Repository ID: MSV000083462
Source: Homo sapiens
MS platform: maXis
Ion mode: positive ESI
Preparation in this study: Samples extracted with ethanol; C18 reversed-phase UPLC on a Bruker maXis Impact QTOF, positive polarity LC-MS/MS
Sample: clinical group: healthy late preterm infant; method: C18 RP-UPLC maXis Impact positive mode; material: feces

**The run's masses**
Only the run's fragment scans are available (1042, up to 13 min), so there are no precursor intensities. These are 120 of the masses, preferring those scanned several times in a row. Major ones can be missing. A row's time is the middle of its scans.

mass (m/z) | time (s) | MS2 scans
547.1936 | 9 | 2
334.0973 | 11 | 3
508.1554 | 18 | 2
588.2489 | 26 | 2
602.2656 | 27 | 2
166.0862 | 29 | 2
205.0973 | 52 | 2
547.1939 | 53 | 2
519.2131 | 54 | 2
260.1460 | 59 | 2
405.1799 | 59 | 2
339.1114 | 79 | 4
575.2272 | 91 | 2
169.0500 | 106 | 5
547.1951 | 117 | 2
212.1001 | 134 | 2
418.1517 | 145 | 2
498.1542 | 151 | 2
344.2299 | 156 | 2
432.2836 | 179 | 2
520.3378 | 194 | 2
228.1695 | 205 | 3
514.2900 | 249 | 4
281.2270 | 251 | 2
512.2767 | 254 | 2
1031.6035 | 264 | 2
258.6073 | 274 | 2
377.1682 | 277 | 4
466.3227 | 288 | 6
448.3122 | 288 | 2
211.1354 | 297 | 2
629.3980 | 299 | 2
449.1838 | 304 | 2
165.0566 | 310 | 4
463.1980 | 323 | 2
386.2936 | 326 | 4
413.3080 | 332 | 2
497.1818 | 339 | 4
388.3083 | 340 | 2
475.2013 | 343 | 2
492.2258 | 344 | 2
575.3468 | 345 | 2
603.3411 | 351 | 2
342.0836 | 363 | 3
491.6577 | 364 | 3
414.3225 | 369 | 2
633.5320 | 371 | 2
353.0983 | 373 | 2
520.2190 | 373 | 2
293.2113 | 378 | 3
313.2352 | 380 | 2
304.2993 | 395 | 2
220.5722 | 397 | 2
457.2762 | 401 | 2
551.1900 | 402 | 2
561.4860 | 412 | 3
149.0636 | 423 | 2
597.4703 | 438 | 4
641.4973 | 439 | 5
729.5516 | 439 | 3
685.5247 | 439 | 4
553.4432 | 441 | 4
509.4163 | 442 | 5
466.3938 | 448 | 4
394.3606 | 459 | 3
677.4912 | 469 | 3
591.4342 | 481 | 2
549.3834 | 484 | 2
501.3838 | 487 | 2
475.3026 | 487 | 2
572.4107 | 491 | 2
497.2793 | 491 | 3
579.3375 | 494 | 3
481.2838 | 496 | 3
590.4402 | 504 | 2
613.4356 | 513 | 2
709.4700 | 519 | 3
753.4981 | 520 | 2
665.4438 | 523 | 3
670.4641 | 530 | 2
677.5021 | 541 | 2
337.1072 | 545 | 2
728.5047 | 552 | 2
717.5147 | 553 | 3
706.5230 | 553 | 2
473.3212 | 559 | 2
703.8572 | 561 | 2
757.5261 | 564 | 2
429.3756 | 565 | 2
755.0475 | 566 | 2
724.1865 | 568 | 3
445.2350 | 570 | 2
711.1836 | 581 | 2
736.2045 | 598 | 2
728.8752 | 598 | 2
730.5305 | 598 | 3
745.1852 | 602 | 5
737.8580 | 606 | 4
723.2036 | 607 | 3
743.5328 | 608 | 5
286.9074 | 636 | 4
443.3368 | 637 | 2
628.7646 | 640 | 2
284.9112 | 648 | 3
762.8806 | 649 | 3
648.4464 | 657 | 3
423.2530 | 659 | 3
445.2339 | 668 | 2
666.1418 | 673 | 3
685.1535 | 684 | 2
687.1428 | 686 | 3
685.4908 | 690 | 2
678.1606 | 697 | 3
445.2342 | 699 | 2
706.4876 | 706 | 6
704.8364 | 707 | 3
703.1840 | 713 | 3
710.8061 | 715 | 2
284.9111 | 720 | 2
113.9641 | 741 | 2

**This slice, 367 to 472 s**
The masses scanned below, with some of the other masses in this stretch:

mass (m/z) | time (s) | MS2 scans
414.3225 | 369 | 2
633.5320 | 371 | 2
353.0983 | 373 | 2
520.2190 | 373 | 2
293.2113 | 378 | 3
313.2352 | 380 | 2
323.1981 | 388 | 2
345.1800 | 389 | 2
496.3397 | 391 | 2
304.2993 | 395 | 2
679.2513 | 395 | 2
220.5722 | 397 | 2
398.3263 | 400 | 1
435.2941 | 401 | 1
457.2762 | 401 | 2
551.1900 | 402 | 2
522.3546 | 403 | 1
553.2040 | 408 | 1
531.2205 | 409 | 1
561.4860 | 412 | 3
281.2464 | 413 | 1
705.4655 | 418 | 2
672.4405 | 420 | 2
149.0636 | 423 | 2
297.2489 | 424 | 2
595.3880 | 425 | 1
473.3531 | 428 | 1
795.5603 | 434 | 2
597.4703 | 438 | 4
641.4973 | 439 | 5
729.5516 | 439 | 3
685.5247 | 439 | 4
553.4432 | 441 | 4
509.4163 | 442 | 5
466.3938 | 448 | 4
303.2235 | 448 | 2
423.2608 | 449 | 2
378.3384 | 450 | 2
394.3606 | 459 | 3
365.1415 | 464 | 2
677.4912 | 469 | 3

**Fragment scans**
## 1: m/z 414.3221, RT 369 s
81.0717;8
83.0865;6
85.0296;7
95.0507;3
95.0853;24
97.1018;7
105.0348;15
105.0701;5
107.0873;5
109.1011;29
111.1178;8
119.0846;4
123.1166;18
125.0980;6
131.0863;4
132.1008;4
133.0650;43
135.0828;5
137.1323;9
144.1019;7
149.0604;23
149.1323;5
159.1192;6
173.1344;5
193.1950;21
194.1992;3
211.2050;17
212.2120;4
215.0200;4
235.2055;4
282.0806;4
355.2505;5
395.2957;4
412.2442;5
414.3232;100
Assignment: The ion is C23H44NO5+. A better scan would help confirm this. Estimated probability 0.97.
Fragment ions: 414.3232 = precursor; 355.2505 = C20H35O5+ (loss of C3H9N); 235.2055 = C16H27O+; 211.2050 = C14H27O+; 193.1950 = C14H25+; 173.1344 = C13H17+; 159.1192 = C12H15+; 149.1323 = C11H17+; 149.0604 = C9H9O2+; 144.1019 = C7H14NO2+; 137.1323 = C10H17+; 135.0828 = C9H11O+; 133.0650 = C9H9O+; 132.1008 = C6H14NO2+; 131.0863 = C10H11+; 125.0980 = C8H13O+; 123.1166 = C9H15+; 119.0846 = C9H11+; 111.1178 = C8H15+; 109.1011 = C8H13+; 107.0873 = C8H11+; 105.0701 = C8H9+; 105.0348 = C7H5O+; 97.1018 = C7H13+; 95.0853 = C7H11+; 95.0507 = C6H7O+; 85.0296 = C4H5O2+; 83.0865 = C6H11+; 81.0717 = C6H9+

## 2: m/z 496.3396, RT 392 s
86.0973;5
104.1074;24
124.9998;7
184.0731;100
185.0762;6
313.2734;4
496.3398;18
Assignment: The ion is C24H51NO7P+. Estimated probability 0.99. Likely class: Glycerophospholipids.
Fragment ions: 496.3398 = precursor; 313.2734 = C19H37O3+; 184.0731 = C5H15NO4P+; 124.9998 = C2H6O4P+; 104.1074 = C5H14NO+; 86.0973 = C5H12N+

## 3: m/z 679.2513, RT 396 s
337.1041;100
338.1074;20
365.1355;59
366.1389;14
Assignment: Tentative composition C38H40NaO10+. Another ion of the same compound would help confirm this. Estimated probability 0.55.

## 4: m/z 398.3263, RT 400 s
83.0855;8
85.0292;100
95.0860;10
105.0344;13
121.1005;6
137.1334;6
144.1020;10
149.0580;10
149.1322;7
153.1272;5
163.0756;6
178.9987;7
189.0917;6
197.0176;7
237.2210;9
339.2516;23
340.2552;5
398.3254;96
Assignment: Likely formula C23H44NO4 ([M]+, ion C23H44NO4+). Estimated probability 0.95. Likely class: Fatty Acyls.
Fragment ions: 398.3254 = precursor; 339.2516 = C20H35O4+ (loss of C3H9N); 237.2210 = C16H29O+; 189.0917 = C12H13O2+; 163.0756 = C10H11O2+; 153.1272 = C10H17O+; 149.1322 = C11H17+; 144.1020 = C7H14NO2+; 137.1334 = C10H17+; 121.1005 = C9H13+; 105.0344 = C7H5O+; 95.0860 = C7H11+; 85.0292 = C4H5O2+; 83.0855 = C6H11+

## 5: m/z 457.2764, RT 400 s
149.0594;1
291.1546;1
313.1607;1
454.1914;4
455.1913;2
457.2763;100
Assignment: The ion is C22H42NaO8+. A better scan would help confirm this.

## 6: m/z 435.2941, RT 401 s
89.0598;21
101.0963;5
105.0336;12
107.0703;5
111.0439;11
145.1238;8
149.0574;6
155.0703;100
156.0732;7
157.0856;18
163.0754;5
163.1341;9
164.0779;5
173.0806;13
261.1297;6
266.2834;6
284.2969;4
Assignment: [M+H]+ of C22H42O8, probably Bis[2-(2-butoxyethoxy)ethyl] hexandioate, CCCCOCCOCCOC(=O)CCCCC(=O)OCCOCCOCCCC. Estimated probability 0.73.
Candidates for C22H42O8 [M+H]+, with the chance of each: 73% Bis[2-(2-butoxyethoxy)ethyl] hexandioate, CCCCOCCOCCOC(=O)CCCCC(=O)OCCOCCOCCCC; 5% bis[2-[2-(2-methylpropoxy)ethoxy]ethyl] hexanedioate, CC(C)COCCOCCOC(=O)CCCCC(=O)OCCOCCOCC(C)C; 22% something else
Fragment ions: 173.0806 = C8H13O4+; 163.1341 = C8H19O3+; 163.0754 = C10H11O2+; 157.0856 = C8H13O3+; 155.0703 = C8H11O3+; 145.1238 = C8H17O2+; 111.0439 = C6H7O2+; 107.0703 = C4H11O3+; 105.0336 = C7H5O+; 101.0963 = C6H13O+; 89.0598 = C4H9O2+

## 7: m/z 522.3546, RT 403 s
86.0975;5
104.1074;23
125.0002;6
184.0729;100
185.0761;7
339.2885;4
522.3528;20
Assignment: The ion is C26H53NO7P+. Estimated probability 1.00. Likely class: Glycerophospholipids.
Fragment ions: 522.3528 = precursor; 339.2885 = C21H39O3+; 184.0729 = C5H15NO4P+; 125.0002 = C2H6O4P+; 104.1074 = C5H14NO+; 86.0975 = C5H12N+

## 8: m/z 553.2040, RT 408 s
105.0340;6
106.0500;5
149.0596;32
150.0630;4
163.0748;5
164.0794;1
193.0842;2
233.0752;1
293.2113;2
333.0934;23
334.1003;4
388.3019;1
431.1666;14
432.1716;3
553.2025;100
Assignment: Tentative composition C28H34NaO10+. A better scan would help confirm this. Estimated probability 0.73.
Candidates for C28H34O10 [M+Na]+, with the chance of each: 26% bis[2-(2-benzoyloxyethoxy)ethyl] hexanedioate, O=C(CCCCC(=O)OCCOCCOC(=O)c1ccccc1)OCCOCCOC(=O)c1ccccc1; 74% something else
Fragment ions: 553.2025 = precursor; 431.1666 = C21H28NaO8+; 333.0934 = C15H18NaO7+; 193.0842 = C9H14NaO3+; 105.0340 = C7H5O+

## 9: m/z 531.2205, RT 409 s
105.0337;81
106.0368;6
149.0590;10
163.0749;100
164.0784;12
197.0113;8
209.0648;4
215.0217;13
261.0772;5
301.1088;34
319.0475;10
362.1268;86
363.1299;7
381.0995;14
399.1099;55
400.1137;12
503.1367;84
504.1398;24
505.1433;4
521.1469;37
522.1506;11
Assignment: Tentative composition C28H35O10+. Another ion of the same compound would help confirm this. Estimated probability 0.63.
Fragment ions: 399.1099 = C21H19O8+; 319.0475 = C15H11O8+; 301.1088 = C17H17O5+; 261.0772 = C14H13O5+; 215.0217 = C8H7O7+; 209.0648 = C7H13O7+; 197.0113 = C8H5O6+; 163.0749 = C10H11O2+; 149.0590 = C9H9O2+; 105.0337 = C7H5O+

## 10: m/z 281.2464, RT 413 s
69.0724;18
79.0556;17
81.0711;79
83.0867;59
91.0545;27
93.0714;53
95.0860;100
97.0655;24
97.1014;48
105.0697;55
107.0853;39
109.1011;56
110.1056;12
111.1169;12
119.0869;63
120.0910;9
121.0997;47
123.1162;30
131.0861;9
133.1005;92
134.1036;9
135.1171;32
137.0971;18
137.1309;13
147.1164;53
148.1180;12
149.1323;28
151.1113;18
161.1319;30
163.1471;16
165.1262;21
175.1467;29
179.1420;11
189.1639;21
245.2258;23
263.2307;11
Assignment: Tentatively the lipid FA 18:1;O (C18H34O3, [M+H-H2O]+). Estimated probability 0.55.
Fragment ions: 245.2258 = C18H29+ (loss of 2 H2O); 179.1420 = C12H19O+; 163.1471 = C12H19+; 151.1113 = C10H15O+; 149.1323 = C11H17+; 147.1164 = C11H15+; 137.0971 = C9H13O+; 135.1171 = C10H15+; 133.1005 = C10H13+; 131.0861 = C10H11+; 123.1162 = C9H15+; 119.0869 = C9H11+; 111.1169 = C8H15+; 109.1011 = C8H13+; 107.0853 = C8H11+; 105.0697 = C8H9+; 97.1014 = C7H13+; 97.0655 = C6H9O+; 95.0860 = C7H11+; 93.0714 = C7H9+; 91.0545 = C7H7+; 83.0867 = C6H11+; 81.0711 = C6H9+; 79.0556 = C6H7+

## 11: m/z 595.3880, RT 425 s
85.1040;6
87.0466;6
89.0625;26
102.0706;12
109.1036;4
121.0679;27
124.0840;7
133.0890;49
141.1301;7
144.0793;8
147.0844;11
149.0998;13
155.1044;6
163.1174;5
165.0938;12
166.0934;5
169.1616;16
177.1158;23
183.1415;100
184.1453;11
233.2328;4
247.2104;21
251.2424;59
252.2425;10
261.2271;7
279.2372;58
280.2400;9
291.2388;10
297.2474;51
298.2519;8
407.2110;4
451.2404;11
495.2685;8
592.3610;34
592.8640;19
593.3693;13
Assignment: Tentative composition C31H56NaO9+. A better scan would help confirm this.

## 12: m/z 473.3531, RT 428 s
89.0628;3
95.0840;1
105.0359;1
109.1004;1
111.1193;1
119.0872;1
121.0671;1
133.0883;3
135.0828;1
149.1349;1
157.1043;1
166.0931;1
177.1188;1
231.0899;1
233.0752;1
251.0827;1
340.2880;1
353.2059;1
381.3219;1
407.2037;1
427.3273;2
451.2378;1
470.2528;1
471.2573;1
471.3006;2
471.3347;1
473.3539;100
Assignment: Tentative composition C26H49O7+. A better scan would help confirm this.

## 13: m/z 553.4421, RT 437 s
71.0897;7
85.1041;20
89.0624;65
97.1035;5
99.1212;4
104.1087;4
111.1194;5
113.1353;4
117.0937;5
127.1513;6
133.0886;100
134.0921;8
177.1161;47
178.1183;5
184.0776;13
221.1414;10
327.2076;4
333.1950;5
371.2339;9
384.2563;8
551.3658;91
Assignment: Tentative composition C28H61N2O8+. Another ion of the same compound would help confirm this.

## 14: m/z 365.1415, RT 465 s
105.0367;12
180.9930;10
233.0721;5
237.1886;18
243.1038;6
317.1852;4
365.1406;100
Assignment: Tentative composition C20H22NaO5+. A better scan would help confirm this.

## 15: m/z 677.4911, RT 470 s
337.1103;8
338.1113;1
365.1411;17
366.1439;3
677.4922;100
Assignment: Tentative composition C34H70NaO11+. Another ion of the same compound would help confirm this.

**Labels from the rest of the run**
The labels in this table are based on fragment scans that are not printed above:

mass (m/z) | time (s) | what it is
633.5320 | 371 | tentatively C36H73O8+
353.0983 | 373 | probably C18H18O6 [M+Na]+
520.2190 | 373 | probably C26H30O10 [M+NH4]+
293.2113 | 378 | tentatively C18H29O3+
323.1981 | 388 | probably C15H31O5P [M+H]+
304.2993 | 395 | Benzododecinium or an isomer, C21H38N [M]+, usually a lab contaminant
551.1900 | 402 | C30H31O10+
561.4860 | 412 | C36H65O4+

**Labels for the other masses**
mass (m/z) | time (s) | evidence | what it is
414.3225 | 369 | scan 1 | probably C23H44NO5+
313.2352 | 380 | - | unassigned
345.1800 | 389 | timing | probably [M+Na]+ of the molecule that gives 323.1981 (C15H31O5P)
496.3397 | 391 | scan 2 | C24H51NO7P+
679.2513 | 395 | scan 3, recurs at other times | tentatively C38H40NaO10+ (perhaps background, or a peak's tail)
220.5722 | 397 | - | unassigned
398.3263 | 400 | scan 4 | probably C23H44NO4 [M]+
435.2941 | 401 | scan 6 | likely Bis[2-(2-butoxyethoxy)ethyl] hexandioate, C22H42O8 [M+H]+, usually a lab contaminant
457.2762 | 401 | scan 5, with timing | probably [M+Na]+ of the molecule that gives 435.2941 (likely Bis[2-(2-butoxyethoxy)ethyl] hexandioate), usually a lab contaminant
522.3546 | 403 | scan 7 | C26H53NO7P+
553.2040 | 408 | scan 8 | tentatively C28H34NaO10+
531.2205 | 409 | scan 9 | tentatively C28H35O10+
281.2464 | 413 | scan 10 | tentatively FA 18:1;O, C18H34O3 [M+H-H2O]+
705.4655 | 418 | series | likely an ethoxylated polymer, in a series with steps of C2H4O
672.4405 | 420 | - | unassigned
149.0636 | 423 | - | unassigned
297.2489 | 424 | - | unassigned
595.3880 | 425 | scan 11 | tentatively C31H56NaO9+
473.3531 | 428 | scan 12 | tentatively C26H49O7+
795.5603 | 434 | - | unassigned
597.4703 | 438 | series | likely an ethoxylated polymer, in a series with steps of C2H4O
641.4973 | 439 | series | likely an ethoxylated polymer, in a series with steps of C2H4O
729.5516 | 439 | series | likely an ethoxylated polymer, in a series with steps of C2H4O
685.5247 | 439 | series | likely an ethoxylated polymer, in a series with steps of C2H4O
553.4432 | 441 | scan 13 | tentatively C28H61N2O8+
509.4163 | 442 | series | likely an ethoxylated polymer, in a series with steps of C2H4O
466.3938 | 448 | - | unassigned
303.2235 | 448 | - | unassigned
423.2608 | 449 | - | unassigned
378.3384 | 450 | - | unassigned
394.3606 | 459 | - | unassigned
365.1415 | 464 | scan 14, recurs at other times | tentatively C20H22NaO5+ (perhaps background, or a peak's tail)
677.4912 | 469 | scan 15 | tentatively C34H70NaO11+

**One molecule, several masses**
- At 388 s, 2 masses probably come from one molecule, C15H31O5P: 323.1981 [M+H]+ and 345.1800 [M+Na]+.
- At 401 s, 2 masses probably come from one molecule, likely Bis[2-(2-butoxyethoxy)ethyl] hexandioate (C22H42O8), usually a lab contaminant: 435.2941 [M+H]+ and 457.2762 [M+Na]+.